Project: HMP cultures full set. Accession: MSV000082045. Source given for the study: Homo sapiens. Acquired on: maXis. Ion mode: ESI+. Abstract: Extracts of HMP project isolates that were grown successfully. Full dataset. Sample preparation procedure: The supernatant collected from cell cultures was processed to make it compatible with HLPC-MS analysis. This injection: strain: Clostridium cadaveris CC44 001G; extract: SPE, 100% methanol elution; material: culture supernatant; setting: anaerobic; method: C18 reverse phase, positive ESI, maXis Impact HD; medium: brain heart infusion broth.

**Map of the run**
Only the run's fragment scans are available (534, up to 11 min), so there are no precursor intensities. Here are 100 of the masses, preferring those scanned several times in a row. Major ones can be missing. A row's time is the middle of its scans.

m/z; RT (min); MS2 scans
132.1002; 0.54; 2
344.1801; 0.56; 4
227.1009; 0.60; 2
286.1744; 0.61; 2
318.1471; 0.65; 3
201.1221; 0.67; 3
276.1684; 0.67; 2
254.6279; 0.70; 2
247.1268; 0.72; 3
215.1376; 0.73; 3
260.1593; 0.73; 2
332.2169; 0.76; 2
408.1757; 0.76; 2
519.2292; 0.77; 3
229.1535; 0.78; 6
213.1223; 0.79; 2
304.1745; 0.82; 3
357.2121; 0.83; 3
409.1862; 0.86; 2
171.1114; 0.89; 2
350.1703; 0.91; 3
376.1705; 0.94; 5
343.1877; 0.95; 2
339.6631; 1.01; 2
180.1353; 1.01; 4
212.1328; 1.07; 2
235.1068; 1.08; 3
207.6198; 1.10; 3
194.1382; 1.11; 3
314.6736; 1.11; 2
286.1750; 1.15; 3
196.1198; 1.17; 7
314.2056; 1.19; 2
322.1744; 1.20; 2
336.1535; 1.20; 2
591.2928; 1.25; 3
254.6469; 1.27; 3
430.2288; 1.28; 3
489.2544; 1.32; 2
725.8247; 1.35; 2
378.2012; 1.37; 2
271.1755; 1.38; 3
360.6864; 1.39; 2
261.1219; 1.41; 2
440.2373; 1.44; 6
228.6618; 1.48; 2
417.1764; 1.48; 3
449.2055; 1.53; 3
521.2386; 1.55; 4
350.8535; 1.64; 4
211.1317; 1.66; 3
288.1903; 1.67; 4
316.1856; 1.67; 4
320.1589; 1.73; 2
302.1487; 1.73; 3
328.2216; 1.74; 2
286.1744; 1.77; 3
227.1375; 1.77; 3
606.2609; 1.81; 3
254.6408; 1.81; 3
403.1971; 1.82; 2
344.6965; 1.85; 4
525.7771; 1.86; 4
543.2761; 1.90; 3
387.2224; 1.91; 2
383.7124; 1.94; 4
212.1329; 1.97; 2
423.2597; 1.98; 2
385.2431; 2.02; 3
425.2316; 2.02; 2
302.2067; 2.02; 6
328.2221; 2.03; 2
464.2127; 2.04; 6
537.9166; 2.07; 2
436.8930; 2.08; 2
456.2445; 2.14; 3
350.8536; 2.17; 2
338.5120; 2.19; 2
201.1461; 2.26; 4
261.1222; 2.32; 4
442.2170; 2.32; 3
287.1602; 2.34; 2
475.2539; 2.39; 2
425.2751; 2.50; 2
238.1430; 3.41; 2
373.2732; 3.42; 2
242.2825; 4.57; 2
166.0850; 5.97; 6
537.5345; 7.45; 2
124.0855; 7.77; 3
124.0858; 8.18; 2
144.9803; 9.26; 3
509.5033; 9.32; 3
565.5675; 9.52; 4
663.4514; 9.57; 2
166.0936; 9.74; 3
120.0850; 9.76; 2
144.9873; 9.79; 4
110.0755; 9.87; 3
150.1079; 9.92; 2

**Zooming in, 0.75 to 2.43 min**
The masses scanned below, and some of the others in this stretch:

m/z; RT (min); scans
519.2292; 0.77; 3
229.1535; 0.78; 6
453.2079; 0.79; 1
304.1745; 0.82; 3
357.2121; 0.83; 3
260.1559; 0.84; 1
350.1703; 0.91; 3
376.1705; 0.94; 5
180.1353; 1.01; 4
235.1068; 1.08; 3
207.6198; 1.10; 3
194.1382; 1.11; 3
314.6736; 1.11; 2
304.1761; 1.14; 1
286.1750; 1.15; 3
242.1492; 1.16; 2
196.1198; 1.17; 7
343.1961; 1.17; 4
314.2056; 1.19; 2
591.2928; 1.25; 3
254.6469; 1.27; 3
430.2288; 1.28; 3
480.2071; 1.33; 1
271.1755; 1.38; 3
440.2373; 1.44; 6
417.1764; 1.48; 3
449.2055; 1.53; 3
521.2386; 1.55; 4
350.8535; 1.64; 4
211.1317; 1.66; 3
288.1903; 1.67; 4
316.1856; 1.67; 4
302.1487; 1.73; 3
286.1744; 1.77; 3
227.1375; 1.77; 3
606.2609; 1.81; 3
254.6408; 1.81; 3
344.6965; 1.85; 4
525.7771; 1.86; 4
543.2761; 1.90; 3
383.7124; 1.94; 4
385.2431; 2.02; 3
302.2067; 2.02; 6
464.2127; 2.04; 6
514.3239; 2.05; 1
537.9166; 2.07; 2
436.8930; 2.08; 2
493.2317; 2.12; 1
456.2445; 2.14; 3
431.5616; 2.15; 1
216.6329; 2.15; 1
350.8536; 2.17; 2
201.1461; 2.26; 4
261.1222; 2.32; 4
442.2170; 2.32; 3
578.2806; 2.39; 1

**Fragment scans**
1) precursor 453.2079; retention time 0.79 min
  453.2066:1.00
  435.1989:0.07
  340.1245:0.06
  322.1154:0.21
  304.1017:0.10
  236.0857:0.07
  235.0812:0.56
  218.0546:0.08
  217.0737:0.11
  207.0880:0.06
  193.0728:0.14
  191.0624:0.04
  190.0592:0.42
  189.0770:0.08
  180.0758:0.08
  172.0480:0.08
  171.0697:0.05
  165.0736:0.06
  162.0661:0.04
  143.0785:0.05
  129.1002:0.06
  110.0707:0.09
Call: No confident match or formula.

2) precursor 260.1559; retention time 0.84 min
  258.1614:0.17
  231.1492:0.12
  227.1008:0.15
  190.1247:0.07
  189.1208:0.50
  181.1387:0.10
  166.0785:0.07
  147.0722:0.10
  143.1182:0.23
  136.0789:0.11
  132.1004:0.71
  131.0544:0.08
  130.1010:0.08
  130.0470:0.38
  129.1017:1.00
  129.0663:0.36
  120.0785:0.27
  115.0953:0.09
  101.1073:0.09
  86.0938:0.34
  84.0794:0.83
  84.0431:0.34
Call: Small ions: 143.1182 C7H15N2O+, 101.1073 C5H13N2+.

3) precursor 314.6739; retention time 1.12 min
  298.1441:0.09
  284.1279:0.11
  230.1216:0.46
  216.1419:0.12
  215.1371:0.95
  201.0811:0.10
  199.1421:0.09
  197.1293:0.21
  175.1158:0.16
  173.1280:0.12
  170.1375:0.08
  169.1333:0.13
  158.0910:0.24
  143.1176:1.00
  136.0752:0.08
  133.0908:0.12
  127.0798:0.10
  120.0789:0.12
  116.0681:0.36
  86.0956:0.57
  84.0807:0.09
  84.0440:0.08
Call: Small ions: 86.0956 C5H12N+, 84.0807 C5H10N+, 84.0440 C4H6NO+.

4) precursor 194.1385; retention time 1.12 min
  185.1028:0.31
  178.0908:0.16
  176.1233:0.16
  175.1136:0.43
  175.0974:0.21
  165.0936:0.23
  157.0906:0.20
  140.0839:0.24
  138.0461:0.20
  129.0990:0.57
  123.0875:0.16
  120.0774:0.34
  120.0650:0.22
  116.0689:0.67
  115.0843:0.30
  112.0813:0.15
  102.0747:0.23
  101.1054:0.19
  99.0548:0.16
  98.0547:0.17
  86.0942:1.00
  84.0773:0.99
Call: Tentative composition C8H20NO4+. A better scan would help confirm this. Much of the strong signal is not assigned to this ion.

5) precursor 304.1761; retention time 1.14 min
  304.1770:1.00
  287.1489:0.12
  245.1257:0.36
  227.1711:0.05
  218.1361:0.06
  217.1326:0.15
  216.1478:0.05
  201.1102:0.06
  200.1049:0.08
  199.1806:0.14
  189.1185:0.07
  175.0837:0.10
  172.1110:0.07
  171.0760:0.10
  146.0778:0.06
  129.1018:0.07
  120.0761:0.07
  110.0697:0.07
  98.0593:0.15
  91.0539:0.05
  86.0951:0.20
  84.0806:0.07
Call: Likely N=C(N)NCCCC1NC(=O)C(Cc2ccccc2)NC1=O or a close isomer (C15H21N5O2, [M+H]+). (p = 0.71).
Peak assignments: 84.0806 C5H10N+; 86.0951 C5H12N+; 91.0539 C7H7+; 98.0593 C5H8NO+; 172.1110 C12H14N+; 175.0837 C8H9N5+•; 216.1478 C13H18N3+; 217.1326 C13H17N2O+; 245.1257 C12H15N5O+•; 287.1489 C15H19N4O2+; 304.1770 C15H22N5O2+ (precursor)

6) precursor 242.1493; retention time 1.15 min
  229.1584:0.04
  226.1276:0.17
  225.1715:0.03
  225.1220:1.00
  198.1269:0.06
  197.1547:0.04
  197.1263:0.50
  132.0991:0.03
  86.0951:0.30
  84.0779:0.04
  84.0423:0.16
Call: Tentative composition C11H20N3O3+. A better scan would help confirm this. (p = 0.87).
Peak assignments: 86.0951 C5H12N+; 197.1263 C10H17N2O2+; 225.1220 C11H17N2O3+

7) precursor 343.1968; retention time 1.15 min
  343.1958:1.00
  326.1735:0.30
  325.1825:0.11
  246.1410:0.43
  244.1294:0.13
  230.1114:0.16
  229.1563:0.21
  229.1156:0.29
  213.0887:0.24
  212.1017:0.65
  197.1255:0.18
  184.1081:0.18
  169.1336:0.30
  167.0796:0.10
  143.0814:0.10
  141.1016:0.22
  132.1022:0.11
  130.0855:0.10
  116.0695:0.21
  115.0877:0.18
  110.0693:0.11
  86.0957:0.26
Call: Ion C15H27N4O5+, likely [M+H]+ of C15H26N4O5; structure open. (p = 0.86).
Peak assignments: 86.0957 C5H12N+; 116.0695 C5H10NO2+; 130.0855 C6H12NO2+; 132.1022 C6H14NO2+; 141.1016 C7H13N2O+; 143.0814 C6H11N2O2+; 169.1336 C9H17N2O+; 184.1081 C8H14N3O2+; 212.1017 C9H14N3O3+; 213.0887 C12H11N3O+•; 229.1563 C14H19N3+•; 230.1114 C9H16N3O4+; 244.1294 C10H18N3O4+; 343.1958 C15H27N4O5+ (precursor)

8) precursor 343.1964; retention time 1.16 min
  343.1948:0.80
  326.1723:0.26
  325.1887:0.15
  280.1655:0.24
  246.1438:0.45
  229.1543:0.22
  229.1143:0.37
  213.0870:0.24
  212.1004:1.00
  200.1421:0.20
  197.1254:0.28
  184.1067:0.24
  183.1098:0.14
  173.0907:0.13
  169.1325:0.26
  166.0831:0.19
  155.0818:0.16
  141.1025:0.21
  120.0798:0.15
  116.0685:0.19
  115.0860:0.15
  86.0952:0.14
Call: Ion C15H27N4O5+, likely [M+H]+ of C15H26N4O5; structure open. (p = 0.84).
Peak assignments: 86.0952 C5H12N+; 115.0860 C5H11N2O+; 141.1025 C7H13N2O+; 155.0818 C7H11N2O2+; 169.1325 C9H17N2O+; 173.0907 C7H13N2O3+; 184.1067 C8H14N3O2+; 197.1254 C5H17N4O4+; 200.1421 C14H18N+; 213.0870 C9H13N2O4+; 229.1543 C11H21N2O3+; 246.1438 C10H20N3O4+; 280.1655 C14H22N3O3+; 326.1723 C15H24N3O5+; 343.1948 C15H27N4O5+ (precursor)

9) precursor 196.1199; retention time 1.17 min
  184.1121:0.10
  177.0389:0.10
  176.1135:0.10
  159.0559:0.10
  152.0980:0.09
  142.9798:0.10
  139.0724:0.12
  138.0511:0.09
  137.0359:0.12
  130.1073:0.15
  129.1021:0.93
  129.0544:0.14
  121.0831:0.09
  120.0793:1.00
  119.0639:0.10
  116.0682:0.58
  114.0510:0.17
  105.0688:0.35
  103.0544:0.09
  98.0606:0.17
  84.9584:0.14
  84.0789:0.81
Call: Unassigned.

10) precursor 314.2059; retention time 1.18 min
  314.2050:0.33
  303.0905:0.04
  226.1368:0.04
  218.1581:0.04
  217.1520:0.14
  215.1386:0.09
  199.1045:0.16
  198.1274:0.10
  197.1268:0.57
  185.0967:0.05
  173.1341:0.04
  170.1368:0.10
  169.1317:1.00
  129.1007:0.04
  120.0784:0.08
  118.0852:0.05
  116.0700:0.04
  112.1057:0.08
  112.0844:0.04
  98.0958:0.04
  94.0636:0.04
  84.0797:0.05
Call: Likely Pro-Val-Val, CC(C)C(NC(=O)C(NC(=O)C1CCCN1)C(C)C)C(=O)O or a close isomer (C15H27N3O4, [M+H]+). (p = 0.75). Likely class: Polypeptides.
Peak assignments: 84.0797 C5H10N+; 116.0700 C5H10NO2+; 118.0852 C5H12NO2+; 169.1317 C9H17N2O+; 185.0967 C13H13O+; 197.1268 C10H17N2O2+; 215.1386 C10H19N2O3+; 314.2050 C15H28N3O4+ (precursor)

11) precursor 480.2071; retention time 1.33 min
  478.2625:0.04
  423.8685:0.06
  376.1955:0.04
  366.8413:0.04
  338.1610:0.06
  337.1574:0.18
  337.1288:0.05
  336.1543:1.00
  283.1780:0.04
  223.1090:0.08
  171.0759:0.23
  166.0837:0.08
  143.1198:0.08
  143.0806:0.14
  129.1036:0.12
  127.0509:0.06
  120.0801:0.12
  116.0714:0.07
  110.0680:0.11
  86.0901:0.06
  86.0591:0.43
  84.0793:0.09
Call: Small ions: 143.0806 C6H11N2O2+, 116.0714 C5H10NO2+, 86.0591 C4H8NO+, 84.0793 C5H10N+.

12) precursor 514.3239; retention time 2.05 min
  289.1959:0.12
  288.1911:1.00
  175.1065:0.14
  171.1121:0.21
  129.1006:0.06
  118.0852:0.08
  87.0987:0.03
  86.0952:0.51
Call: Small ions: 118.0852 C5H12NO2+, 86.0952 C5H12N+.

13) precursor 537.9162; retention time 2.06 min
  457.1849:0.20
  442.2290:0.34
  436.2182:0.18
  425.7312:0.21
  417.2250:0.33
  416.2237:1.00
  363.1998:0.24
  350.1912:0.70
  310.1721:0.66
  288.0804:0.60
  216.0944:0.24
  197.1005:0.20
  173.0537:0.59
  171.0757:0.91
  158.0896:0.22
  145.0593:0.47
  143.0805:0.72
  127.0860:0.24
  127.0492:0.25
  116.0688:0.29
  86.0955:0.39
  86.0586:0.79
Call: Small ions: 145.0593 C5H9N2O3+, 86.0955 C5H12N+, 86.0586 C4H8NO+.

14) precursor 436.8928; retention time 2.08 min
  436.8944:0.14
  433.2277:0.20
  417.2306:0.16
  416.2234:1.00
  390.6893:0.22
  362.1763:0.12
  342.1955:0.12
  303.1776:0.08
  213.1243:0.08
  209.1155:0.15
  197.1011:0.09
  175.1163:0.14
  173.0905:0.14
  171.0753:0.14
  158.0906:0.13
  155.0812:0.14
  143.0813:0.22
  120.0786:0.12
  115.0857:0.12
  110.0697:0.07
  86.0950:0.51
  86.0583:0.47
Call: Small ions: 115.0857 C5H11N2O+, 86.0950 C5H12N+.

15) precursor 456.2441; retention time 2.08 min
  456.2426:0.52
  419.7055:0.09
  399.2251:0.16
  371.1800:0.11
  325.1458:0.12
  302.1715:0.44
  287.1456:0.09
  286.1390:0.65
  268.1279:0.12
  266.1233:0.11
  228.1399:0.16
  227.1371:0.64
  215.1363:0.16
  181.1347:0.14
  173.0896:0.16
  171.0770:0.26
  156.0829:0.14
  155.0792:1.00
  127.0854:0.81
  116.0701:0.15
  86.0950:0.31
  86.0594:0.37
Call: Ion C20H34N5O7+, likely [M+H]+ of C20H33N5O7; structure open. A better scan would help confirm this. (p = 0.77).
Ranked candidates for C20H33N5O7 [M+H]+: CC(C)C(NC(=O)C1CCCN1C(=O)C(CO)NC(=O)C1CCCN1C(=O)CN)C(=O)O (in silico): 12%; none of these: 88%
Peak assignments: 86.0594 C4H8NO+; 86.0950 C5H12N+; 116.0701 C5H10NO2+; 127.0854 C6H11N2O+; 155.0792 C5H9N5O+•; 171.0770 C7H11N2O3+; 268.1279 C12H18N3O4+; 286.1390 C12H20N3O5+; 371.1800 C17H27N2O7+; 399.2251 C18H31N4O6+; 456.2426 C20H34N5O7+ (precursor)

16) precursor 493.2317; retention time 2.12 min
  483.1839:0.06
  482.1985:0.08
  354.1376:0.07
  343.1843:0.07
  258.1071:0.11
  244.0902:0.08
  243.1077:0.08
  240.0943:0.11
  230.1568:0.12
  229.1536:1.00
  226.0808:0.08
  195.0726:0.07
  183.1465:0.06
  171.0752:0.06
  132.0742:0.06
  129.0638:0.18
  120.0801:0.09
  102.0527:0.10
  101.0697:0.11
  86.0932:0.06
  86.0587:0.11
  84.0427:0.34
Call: Small ions: 101.0697 C4H9N2O+, 86.0587 C4H8NO+.

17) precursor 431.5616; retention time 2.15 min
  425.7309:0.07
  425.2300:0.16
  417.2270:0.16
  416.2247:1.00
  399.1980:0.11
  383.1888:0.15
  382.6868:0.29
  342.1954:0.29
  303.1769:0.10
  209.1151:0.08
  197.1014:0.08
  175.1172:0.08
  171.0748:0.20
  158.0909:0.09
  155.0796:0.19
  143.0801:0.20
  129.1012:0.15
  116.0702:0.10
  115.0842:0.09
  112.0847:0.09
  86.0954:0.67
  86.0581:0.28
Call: Small ions: 116.0702 C5H10NO2+, 86.0954 C5H12N+.

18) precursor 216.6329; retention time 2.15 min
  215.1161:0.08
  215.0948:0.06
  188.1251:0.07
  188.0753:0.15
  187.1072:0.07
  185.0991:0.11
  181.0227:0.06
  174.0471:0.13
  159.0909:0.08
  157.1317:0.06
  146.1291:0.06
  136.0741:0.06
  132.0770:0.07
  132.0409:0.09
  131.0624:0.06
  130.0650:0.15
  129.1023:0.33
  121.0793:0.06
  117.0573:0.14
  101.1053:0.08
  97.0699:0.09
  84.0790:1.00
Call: Unassigned.

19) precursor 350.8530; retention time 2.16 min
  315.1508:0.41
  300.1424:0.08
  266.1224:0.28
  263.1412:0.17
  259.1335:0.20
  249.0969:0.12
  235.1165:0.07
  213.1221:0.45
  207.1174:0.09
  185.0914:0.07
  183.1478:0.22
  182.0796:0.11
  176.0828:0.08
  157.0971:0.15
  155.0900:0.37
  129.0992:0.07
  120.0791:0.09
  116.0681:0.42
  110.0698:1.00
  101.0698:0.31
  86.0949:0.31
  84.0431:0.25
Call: Small ions: 101.0698 C4H9N2O+.

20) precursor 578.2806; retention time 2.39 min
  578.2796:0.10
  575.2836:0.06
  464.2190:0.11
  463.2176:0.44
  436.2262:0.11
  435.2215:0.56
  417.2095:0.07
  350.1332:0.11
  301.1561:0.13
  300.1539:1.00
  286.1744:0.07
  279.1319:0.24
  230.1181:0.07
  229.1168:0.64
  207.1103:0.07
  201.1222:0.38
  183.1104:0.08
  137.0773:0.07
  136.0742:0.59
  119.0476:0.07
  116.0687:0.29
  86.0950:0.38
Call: Tentatively CC(C)CC(NC(=O)C(CC(=O)O)NC(=O)C(N)Cc1ccc(O)cc1)C(=O)NC(C)C(=O)N1CCCC1C(=O)O or a related isomer (C27H39N5O9, [M+H]+). (p = 0.52).
Peak assignments: 86.0950 C5H12N+; 201.1222 C9H17N2O3+; 229.1168 C10H17N2O4+; 279.1319 C14H19N2O4+; 286.1744 C13H24N3O4+; 300.1539 C13H22N3O5+; 350.1332 C16H20N3O6+; 435.2215 C21H31N4O6+; 463.2176 C22H31N4O7+; 578.2796 C27H40N5O9+ (precursor)

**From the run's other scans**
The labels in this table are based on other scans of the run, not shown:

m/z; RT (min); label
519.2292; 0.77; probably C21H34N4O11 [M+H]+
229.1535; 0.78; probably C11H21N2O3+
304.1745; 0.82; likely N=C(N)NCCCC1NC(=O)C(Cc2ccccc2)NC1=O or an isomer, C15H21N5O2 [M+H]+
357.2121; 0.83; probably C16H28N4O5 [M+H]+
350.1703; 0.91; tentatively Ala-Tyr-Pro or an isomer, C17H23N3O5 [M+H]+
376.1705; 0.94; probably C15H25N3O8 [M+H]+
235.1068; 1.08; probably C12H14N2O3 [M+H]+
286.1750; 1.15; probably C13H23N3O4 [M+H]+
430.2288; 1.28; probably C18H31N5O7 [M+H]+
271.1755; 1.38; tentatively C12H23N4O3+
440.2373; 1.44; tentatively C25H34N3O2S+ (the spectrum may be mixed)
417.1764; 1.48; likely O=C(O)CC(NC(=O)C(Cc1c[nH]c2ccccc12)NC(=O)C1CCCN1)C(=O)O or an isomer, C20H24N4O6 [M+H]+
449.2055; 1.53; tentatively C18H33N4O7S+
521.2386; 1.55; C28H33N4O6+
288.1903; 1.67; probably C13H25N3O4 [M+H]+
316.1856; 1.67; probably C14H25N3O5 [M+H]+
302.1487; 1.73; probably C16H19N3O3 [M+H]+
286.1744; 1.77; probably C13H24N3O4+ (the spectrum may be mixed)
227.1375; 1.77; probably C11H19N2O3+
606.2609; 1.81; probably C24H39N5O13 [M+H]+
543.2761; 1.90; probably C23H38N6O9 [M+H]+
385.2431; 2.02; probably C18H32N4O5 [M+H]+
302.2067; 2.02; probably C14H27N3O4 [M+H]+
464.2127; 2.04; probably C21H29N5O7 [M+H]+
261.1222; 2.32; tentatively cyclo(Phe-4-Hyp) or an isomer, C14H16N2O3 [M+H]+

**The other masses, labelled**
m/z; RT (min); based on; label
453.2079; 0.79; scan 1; not assigned
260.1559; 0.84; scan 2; not assigned
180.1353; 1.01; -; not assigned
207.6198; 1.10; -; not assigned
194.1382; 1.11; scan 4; tentatively C8H20NO4+ (the spectrum may be mixed)
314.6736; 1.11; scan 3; not assigned
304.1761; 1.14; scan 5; likely N=C(N)NCCCC1NC(=O)C(Cc2ccccc2)NC1=O or an isomer, C15H21N5O2 [M+H]+
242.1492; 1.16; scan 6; tentatively C11H20N3O3+
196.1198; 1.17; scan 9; not assigned
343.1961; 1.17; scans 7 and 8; probably C15H26N4O5 [M+H]+
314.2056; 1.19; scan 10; likely Pro-Val-Val or an isomer, C15H27N3O4 [M+H]+
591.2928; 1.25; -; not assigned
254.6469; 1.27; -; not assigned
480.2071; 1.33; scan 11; not assigned
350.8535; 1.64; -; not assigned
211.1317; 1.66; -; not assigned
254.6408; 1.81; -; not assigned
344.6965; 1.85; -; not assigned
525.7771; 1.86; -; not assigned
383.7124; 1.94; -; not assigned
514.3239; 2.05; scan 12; not assigned
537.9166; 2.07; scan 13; not assigned
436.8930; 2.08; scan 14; not assigned
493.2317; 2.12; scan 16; not assigned
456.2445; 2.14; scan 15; probably C20H33N5O7 [M+H]+
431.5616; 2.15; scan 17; not assigned
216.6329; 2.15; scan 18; not assigned
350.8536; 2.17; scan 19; not assigned
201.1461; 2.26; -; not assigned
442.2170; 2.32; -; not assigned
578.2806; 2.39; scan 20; tentatively CC(C)CC(NC(=O)C(CC(=O)O)NC(=O)C(N)Cc1ccc(O)cc1)C(=O)NC(C)C(=O)N1CCCC1C(=O)O or an isomer, C27H39N5O9 [M+H]+